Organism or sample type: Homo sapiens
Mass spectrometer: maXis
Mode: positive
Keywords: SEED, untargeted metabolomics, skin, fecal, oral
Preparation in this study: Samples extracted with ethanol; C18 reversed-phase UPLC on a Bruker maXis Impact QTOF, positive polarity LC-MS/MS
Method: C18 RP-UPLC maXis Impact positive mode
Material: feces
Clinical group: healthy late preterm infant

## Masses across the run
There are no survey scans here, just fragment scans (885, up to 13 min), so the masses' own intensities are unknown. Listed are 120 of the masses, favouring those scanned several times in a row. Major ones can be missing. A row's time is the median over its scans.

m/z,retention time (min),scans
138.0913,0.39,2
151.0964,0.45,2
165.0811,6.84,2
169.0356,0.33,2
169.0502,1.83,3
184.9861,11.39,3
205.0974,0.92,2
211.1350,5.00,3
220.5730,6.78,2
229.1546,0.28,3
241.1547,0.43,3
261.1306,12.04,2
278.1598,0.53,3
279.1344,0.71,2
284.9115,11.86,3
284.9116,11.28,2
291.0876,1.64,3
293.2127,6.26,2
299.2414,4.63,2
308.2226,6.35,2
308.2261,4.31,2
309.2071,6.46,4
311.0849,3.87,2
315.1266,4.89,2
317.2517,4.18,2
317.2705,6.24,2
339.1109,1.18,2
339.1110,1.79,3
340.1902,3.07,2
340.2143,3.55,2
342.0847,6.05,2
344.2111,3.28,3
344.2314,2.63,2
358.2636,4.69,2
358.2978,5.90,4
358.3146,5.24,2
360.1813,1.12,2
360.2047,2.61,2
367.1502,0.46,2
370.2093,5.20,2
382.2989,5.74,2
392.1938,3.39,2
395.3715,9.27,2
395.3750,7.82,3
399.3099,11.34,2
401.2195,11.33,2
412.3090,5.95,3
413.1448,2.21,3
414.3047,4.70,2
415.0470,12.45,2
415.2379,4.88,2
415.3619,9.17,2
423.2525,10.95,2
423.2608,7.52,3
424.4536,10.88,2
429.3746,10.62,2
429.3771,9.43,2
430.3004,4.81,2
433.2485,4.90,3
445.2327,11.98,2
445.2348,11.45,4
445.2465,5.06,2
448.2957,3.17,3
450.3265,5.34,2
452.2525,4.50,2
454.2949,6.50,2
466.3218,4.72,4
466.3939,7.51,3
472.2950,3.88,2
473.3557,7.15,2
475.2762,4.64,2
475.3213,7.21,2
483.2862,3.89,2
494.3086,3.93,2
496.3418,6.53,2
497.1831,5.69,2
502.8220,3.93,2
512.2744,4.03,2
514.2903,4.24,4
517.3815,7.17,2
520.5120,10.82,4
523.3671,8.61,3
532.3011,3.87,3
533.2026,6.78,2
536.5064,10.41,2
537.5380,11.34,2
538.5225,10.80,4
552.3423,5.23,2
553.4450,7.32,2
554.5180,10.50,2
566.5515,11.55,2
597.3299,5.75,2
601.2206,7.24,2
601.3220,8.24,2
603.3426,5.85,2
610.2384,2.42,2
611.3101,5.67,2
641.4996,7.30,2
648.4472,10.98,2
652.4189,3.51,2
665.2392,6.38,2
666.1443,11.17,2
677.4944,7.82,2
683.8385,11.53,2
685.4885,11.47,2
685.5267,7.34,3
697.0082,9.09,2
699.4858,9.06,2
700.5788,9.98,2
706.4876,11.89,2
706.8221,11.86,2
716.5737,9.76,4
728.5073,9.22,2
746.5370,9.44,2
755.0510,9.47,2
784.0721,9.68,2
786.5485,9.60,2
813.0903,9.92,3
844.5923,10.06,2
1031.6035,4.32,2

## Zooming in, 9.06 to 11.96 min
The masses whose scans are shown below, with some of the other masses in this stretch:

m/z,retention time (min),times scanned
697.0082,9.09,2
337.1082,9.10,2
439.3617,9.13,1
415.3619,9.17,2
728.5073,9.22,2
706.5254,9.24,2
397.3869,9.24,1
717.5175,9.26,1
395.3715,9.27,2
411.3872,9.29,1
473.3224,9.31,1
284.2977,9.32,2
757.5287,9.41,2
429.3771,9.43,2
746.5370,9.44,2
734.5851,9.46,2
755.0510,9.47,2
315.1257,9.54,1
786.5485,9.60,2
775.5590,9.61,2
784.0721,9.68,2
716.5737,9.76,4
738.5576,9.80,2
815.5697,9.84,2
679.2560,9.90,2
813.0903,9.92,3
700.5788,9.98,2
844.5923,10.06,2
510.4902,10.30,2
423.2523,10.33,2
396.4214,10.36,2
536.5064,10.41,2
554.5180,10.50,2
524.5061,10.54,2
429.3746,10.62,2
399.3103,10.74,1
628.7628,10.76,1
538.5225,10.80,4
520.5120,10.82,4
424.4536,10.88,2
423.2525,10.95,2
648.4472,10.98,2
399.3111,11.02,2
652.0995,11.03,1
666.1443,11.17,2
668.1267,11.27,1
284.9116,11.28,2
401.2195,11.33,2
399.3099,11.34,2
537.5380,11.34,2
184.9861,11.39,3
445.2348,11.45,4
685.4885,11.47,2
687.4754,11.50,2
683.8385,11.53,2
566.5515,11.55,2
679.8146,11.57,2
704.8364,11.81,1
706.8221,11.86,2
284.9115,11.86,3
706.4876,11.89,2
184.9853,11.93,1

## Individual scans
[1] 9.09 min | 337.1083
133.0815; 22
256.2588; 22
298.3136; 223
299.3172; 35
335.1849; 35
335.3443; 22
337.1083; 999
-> Tentative composition C18H18NaO5+. A better scan would help confirm this.

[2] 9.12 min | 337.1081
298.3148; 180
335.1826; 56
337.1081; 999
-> Tentative composition C18H18NaO5+. A better scan would help confirm this.

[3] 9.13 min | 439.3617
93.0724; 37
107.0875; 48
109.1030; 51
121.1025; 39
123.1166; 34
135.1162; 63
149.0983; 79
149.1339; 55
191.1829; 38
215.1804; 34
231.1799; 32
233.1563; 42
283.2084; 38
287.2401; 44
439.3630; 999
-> Tentative composition C30H47O2+.
Annotated peaks:
- 107.0875 = C8H11+
- 109.1030 = C8H13+
- 121.1025 = C9H13+
- 123.1166 = C9H15+
- 135.1162 = C10H15+
- 149.0983 = C10H13O+
- 149.1339 = C11H17+
- 215.1804 = C16H23+
- 233.1563 = C15H21O2+
- 283.2084 = C20H27O+ (C10H20O lost)
- 287.2401 = C20H31O+ (C10H16O lost)
- 439.3630 = precursor

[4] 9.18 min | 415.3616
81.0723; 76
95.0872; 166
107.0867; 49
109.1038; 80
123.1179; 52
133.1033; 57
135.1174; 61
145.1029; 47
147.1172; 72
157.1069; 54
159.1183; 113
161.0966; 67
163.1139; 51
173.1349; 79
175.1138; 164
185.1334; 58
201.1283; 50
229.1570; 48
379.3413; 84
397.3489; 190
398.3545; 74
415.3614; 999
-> Likely formula C28H46O2 ([M+H]+, ion C28H47O2+). A better scan would help confirm this.
Candidates for C28H46O2 [M+H]+, with the chance of each:
- CC(C)C(C)CCC(C)C1CCC2C3C(C=O)=C4CC(O)CCC4(C)C3CCC12C, p=0.21
- C=C1C(=CC=C2CCCC3(C)C2CCC3C(C)CCC(C)C(C)C)CC(O)CC1O, p=0.20
- CCC(CCCC1CCC2C3C(=O)C=C4CC(O)CCC4(C)C3CCC12C)C(C)C, p=0.05
- CC(CCCC(C)(C)C)C1CCC2C3C(=O)C=C4CC(O)CCC4(C)C3CCC12C, p=0.04
- 7-Ketocampesterol, CC(C)C(C)CCC(C)C1CCC2C3C(=O)C=C4CC(O)CCC4(C)C3CCC12C, p=0.03
- none of these, p=0.47
Annotated peaks:
- 95.0872 = C7H11+
- 107.0867 = C8H11+
- 123.1179 = C9H15+
- 133.1033 = C10H13+
- 135.1174 = C10H15+
- 145.1029 = C11H13+
- 147.1172 = C11H15+
- 159.1183 = C12H15+
- 161.0966 = C11H13O+
- 163.1139 = C11H15O+
- 173.1349 = C13H17+
- 175.1138 = C12H15O+
- 185.1334 = C14H17+
- 201.1283 = C14H17O+
- 379.3413 = C28H43+ (2 H2O lost)
- 397.3489 = C28H45O+ (H2O lost)
- 415.3614 = precursor

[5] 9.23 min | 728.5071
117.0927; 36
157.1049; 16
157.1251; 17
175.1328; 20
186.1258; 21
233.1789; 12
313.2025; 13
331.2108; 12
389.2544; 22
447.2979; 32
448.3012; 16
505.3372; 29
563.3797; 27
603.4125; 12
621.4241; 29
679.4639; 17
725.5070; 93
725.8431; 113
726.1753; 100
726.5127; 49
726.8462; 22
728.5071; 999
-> Low-mass fragments fit 157.1251 C9H17O2+.

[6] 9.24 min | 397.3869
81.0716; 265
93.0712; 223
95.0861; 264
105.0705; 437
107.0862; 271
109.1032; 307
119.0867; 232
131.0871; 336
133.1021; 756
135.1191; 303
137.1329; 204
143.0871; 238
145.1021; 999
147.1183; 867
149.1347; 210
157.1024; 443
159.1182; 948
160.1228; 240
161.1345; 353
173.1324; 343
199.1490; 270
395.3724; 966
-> Tentative composition C29H49+. A better scan would help confirm this.
Annotated peaks:
- 81.0716 = C6H9+
- 93.0712 = C7H9+
- 95.0861 = C7H11+
- 105.0705 = C8H9+
- 107.0862 = C8H11+
- 109.1032 = C8H13+
- 119.0867 = C9H11+
- 131.0871 = C10H11+
- 133.1021 = C10H13+
- 135.1191 = C10H15+
- 137.1329 = C10H17+
- 143.0871 = C11H11+
- 145.1021 = C11H13+
- 147.1183 = C11H15+
- 149.1347 = C11H17+
- 157.1024 = C12H13+
- 159.1182 = C12H15+
- 161.1345 = C12H17+
- 173.1324 = C13H17+
- 199.1490 = C15H19+ (C14H30 lost)

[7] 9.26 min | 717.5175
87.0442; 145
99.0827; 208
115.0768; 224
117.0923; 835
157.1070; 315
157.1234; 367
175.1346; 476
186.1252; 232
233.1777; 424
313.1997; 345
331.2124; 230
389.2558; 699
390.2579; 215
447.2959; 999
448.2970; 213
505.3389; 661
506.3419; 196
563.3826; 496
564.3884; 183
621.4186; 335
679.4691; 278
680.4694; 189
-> Low-mass fragments fit 99.0827 C6H11O+, 87.0442 C4H7O2+.

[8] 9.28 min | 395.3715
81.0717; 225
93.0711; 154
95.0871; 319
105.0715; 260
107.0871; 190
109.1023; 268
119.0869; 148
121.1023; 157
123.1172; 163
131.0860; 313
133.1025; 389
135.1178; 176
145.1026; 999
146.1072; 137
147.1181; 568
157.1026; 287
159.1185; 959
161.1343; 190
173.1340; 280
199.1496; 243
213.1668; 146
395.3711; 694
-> Tentative composition C29H47+. Class: Steroids and steroid derivatives.
Candidates, with the chance of each:
- Ikshusterol, CCC(CCC(C)C1CCC2C3C(O)C=C4CC(O)CCC4(C)C3CCC12C)C(C)C as [M+H-2H2O]+, p=0.19
- Stigmast-4-ene-3,6-diol, CCC(CCC(C)C1CCC2C3CC(O)C4=CC(O)CCC4(C)C3CCC12C)C(C)C as [M+H-2H2O]+, p=0.04
- CCC(CCC(C)C1CCC2C3C=CC4=CC=CCC4(C)C3CCC12C)C(C)C as [M+H]+, p=0.04
- none of these, p=0.73
Annotated peaks:
- 81.0717 = C6H9+
- 93.0711 = C7H9+
- 95.0871 = C7H11+
- 105.0715 = C8H9+
- 107.0871 = C8H11+
- 109.1023 = C8H13+
- 119.0869 = C9H11+
- 121.1023 = C9H13+
- 123.1172 = C9H15+
- 131.0860 = C10H11+
- 133.1025 = C10H13+
- 135.1178 = C10H15+
- 145.1026 = C11H13+
- 147.1181 = C11H15+
- 157.1026 = C12H13+
- 159.1185 = C12H15+
- 161.1343 = C12H17+
- 173.1340 = C13H17+
- 199.1496 = C15H19+ (C14H28 lost)
- 213.1668 = C16H21+ (C13H26 lost)
- 395.3711 = precursor

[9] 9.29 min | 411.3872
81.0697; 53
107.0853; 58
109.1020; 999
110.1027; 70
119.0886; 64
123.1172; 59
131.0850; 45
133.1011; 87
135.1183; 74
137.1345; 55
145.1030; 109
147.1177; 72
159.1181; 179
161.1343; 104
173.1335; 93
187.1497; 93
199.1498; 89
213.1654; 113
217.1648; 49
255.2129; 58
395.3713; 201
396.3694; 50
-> Likely formula C26H50O3 ([M+H]+, ion C26H51O3+). A better scan would help confirm this.
Annotated peaks:
- 81.0697 = C6H9+
- 107.0853 = C8H11+
- 109.1020 = C8H13+
- 123.1172 = C9H15+
- 131.0850 = C10H11+
- 133.1011 = C10H13+
- 135.1183 = C10H15+
- 137.1345 = C10H17+
- 145.1030 = C11H13+
- 147.1177 = C11H15+
- 159.1181 = C12H15+
- 161.1343 = C12H17+
- 173.1335 = C13H17+
- 187.1497 = C14H19+

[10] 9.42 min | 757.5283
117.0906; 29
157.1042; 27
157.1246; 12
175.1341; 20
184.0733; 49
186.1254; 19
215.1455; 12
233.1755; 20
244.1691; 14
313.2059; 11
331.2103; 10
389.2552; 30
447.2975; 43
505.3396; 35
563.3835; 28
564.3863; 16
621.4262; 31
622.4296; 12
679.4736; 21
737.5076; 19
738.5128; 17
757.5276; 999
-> Tentative composition C42H75N2NaO6P+. Another ion of the same compound would help confirm this.
Annotated peaks:
- 117.0906 = C6H13O2+
- 157.1246 = C9H17O2+
- 175.1341 = C9H19O3+
- 186.1254 = C11H17NNa+
- 215.1455 = C15H19O+
- 757.5276 = precursor

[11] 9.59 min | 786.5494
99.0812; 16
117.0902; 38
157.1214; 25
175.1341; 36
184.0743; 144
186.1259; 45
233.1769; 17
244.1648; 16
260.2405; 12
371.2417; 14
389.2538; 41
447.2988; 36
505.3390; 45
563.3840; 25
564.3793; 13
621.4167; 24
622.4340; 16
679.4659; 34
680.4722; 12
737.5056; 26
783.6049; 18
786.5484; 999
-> Tentative composition C44H78NNaO7P+. Another ion of the same compound would help confirm this.
Annotated peaks:
- 99.0812 = C6H11O+
- 117.0902 = C6H13O2+
- 157.1214 = C9H17O2+
- 175.1341 = C9H19O3+
- 186.1259 = C11H17NNa+
- 233.1769 = C12H25O4+
- 260.2405 = C18H30N+
- 447.2988 = C25H45NaO3P+
- 622.4340 = C37H62NNaO3P+ (C7H16O4 lost)
- 786.5484 = precursor

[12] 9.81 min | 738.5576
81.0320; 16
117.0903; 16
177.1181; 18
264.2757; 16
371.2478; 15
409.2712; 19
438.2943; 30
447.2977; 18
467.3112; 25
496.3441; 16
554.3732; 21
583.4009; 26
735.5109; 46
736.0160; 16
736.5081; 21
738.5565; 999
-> Tentative composition C40H77NNaO9+. Class: Sphingolipids. Another ion of the same compound would help confirm this.
Annotated peaks:
- 117.0903 = C6H13O2+
- 554.3732 = C28H53NNaO8+ (C12H24O lost)
- 738.5565 = precursor

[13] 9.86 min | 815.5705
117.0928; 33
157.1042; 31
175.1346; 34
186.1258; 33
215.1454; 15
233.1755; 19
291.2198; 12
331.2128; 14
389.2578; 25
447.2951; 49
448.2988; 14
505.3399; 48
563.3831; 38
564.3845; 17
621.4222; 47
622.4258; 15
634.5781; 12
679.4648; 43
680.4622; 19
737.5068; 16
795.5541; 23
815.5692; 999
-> Tentative composition C46H81NaO8P+. Another ion of the same compound would help confirm this.
Annotated peaks:
- 117.0928 = C6H13O2+
- 175.1346 = C9H19O3+
- 215.1454 = C15H19O+
- 233.1755 = C12H25O4+
- 505.3399 = C28H51NaO4P+
- 737.5068 = C40H75NaO8P+ (C6H6 lost)
- 815.5692 = precursor

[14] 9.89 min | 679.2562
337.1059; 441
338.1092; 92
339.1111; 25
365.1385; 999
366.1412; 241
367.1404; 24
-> Ranked ion formulas (unconfirmed): C40H39O10+ 0.14.

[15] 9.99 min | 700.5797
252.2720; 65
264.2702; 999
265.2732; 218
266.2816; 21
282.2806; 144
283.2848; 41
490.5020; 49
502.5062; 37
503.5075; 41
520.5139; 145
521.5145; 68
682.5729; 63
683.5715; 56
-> A weak lead: HexCer 34:1;O2, C40H77NO8, [M+H]+.
Annotated peaks:
- 252.2720 = C17H34N+
- 264.2702 = C18H34N+
- 282.2806 = C18H36NO+
- 490.5020 = C33H64NO+
- 520.5139 = C34H66NO2+ (C6H12O6 lost)
- 682.5729 = C40H76NO7+ (H2O lost)

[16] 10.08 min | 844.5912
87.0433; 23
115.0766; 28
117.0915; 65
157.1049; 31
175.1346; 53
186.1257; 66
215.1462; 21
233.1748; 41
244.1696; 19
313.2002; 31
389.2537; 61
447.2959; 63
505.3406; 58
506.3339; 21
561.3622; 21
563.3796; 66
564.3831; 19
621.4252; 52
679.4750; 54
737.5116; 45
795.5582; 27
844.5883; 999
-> Low-mass fragments fit 87.0433 C4H7O2+.

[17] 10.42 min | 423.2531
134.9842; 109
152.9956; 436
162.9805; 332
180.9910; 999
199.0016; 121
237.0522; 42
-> Likely formula C20H39O7P ([M+H]+, ion C20H40O7P+). A better scan would help confirm this.
Candidates for C20H39O7P [M+H]+, with the chance of each:
- dibutyl 2-dibutoxyphosphorylbutanedioate, CCCCOC(=O)CC(C(=O)OCCCC)P(=O)(OCCCC)OCCCC, p=0.30
- (1,4-dioctoxy-1,4-dioxobutan-2-yl)phosphonic acid, CCCCCCCCOC(=O)CC(C(=O)OCCCCCCCC)P(=O)(O)O, p=0.11
- none of these, p=0.59
Annotated peaks:
- 134.9842 = C3H4O4P+
- 152.9956 = C3H6O5P+
- 162.9805 = C4H4O5P+
- 180.9910 = C4H6O6P+
- 237.0522 = C8H14O6P+ (C12H26O lost)

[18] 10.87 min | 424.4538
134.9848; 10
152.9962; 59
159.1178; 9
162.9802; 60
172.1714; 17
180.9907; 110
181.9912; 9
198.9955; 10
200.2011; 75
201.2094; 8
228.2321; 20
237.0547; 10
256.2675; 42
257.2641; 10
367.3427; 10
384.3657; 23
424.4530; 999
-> The ion is C28H58NO+. A better scan would help confirm this.

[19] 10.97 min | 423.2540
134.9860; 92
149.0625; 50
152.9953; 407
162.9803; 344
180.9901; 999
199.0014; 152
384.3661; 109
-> Tentatively dibutyl 2-dibutoxyphosphorylbutanedioate, CCCCOC(=O)CC(C(=O)OCCCC)P(=O)(OCCCC)OCCCC (C20H39O7P, [M+H]+). A better scan would help confirm this.
Candidates for C20H39O7P [M+H]+, with the chance of each:
- dibutyl 2-dibutoxyphosphorylbutanedioate, CCCCOC(=O)CC(C(=O)OCCCC)P(=O)(OCCCC)OCCCC, p=0.58
- none of these, p=0.42
Annotated peaks:
- 134.9860 = C3H4O4P+
- 152.9953 = C3H6O5P+
- 162.9803 = C4H4O5P+
- 180.9901 = C4H6O6P+

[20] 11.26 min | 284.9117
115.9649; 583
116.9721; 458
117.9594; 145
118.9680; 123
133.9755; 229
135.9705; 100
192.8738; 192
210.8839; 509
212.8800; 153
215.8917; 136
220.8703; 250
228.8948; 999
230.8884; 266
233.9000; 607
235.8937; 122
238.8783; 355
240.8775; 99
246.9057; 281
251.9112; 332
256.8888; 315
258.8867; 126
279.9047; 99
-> Reads as inorganic or metal-containing ion.

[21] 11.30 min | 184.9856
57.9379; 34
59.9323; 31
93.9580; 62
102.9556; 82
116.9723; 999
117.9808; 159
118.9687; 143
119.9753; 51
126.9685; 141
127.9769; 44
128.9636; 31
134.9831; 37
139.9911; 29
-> Reads as inorganic or metal-containing ion.

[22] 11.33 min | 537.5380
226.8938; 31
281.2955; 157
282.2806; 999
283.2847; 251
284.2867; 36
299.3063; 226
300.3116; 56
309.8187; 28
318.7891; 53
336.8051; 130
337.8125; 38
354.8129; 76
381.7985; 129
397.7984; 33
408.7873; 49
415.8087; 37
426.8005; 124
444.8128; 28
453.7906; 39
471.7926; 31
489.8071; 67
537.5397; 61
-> Tentatively N-[2-(hexadecanoylamino)ethyl]hexadecanamide, CCCCCCCCCCCCCCCC(=O)NCCNC(=O)CCCCCCCCCCCCCCC or a related isomer (C34H68N2O2, [M+H]+). Class: Fatty Acyls.
Annotated peaks:
- 281.2955 = C18H37N2+
- 282.2806 = C18H36NO+
- 299.3063 = C18H39N2O+
- 537.5397 = precursor

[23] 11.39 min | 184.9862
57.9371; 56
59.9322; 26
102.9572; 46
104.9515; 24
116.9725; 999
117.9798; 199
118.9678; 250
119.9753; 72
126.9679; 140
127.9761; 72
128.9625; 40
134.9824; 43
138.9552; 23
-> Reads as inorganic or metal-containing ion.

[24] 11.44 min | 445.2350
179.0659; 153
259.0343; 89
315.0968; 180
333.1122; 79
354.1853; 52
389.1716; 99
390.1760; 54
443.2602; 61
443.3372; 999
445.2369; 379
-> Tentative composition C20H39NaO7P+. Some main peaks are unassigned, so the spectrum may be mixed.

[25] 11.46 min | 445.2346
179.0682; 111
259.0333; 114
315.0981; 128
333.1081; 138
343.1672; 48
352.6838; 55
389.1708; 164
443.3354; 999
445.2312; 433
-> Tentative composition C20H39NaO7P+.

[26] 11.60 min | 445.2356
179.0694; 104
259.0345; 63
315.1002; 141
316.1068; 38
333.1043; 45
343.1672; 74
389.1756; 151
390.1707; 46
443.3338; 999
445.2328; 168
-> Tentative composition C20H39NaO7P+. Some main peaks are unassigned, so the spectrum may be mixed.

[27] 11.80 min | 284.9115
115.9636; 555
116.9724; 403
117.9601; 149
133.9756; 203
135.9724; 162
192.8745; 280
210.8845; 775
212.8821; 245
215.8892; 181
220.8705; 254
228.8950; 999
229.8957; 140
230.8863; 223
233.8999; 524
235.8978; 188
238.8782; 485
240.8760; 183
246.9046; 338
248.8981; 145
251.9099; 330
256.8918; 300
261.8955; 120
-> Reads as inorganic or metal-containing ion.

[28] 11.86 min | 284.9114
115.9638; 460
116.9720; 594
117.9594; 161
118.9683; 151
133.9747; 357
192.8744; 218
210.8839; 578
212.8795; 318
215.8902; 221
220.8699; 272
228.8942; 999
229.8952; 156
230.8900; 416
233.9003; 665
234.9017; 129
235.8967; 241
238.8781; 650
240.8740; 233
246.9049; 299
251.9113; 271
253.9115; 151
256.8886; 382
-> Reads as inorganic or metal-containing ion.

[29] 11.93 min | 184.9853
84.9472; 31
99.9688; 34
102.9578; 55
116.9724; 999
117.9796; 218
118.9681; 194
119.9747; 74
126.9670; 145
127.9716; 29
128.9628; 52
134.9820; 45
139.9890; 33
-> Reads as inorganic or metal-containing ion.

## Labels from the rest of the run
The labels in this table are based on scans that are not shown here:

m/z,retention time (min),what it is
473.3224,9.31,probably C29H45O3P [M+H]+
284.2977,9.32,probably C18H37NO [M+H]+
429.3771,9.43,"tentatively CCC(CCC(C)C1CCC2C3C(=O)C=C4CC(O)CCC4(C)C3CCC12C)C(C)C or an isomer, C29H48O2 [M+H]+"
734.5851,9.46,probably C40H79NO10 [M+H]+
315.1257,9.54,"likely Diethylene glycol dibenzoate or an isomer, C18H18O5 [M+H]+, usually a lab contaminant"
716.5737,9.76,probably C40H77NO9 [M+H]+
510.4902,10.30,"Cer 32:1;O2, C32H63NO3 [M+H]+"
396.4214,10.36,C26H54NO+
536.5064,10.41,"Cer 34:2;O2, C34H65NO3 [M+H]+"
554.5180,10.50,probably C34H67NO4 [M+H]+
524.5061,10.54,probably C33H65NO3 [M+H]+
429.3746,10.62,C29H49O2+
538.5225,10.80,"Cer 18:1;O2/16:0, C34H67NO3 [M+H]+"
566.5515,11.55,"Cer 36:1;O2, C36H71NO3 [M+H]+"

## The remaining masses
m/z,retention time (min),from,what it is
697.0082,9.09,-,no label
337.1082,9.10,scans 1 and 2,tentatively C18H18NaO5+
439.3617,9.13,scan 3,tentatively C30H47O2+
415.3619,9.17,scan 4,probably C28H46O2 [M+H]+
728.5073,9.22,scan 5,no label
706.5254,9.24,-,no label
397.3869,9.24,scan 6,tentatively C29H49+
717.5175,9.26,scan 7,no label
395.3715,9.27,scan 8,tentatively C29H47+
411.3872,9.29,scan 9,probably C26H50O3 [M+H]+
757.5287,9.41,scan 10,tentatively C42H75N2NaO6P+
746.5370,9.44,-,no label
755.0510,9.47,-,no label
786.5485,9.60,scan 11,tentatively C44H78NNaO7P+
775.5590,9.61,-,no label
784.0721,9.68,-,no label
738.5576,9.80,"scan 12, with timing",probably [M+Na]+ of the molecule that gives 716.5737 (C40H77NO9)
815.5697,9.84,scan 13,tentatively C46H81NaO8P+
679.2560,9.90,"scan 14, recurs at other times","no label (perhaps background, or a peak's tail)"
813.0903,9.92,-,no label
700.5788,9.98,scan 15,"tentatively HexCer 34:1;O2, C40H77NO8 [M+H]+"
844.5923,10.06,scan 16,no label
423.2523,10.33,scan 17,probably C20H39O7P [M+H]+
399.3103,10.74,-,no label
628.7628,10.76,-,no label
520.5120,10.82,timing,probably [M+H-H2O]+ of the molecule that gives 538.5225 (Cer 18:1;O2/16:0)
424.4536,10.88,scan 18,probably C28H58NO+
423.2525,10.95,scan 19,"tentatively dibutyl 2-dibutoxyphosphorylbutanedioate, C20H39O7P [M+H]+, usually a lab contaminant"
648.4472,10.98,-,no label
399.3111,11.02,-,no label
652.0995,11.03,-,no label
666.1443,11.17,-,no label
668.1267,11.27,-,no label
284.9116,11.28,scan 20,probably an inorganic or metal-containing ion
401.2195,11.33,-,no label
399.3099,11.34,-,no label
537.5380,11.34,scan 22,"tentatively N-[2-(hexadecanoylamino)ethyl]hexadecanamide or an isomer, C34H68N2O2 [M+H]+, usually a lab contaminant"
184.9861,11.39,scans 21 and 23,probably an inorganic or metal-containing ion
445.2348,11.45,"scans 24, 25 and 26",tentatively C20H39NaO7P+ (the spectrum may be mixed)
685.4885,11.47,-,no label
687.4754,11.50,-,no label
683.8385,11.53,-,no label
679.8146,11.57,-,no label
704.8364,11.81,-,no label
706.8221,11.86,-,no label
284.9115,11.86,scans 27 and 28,probably an inorganic or metal-containing ion
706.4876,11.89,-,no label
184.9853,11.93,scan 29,probably an inorganic or metal-containing ion

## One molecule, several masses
- At 9.76 min, 2 masses probably come from one molecule, C40H77NO9: 716.5737 [M+H]+ and 738.5576 [M+Na]+.
- At 10.80 min, 2 masses probably come from one molecule, Cer 18:1;O2/16:0 (C34H67NO3): 538.5225 [M+H]+ and 520.5120 [M+H-H2O]+.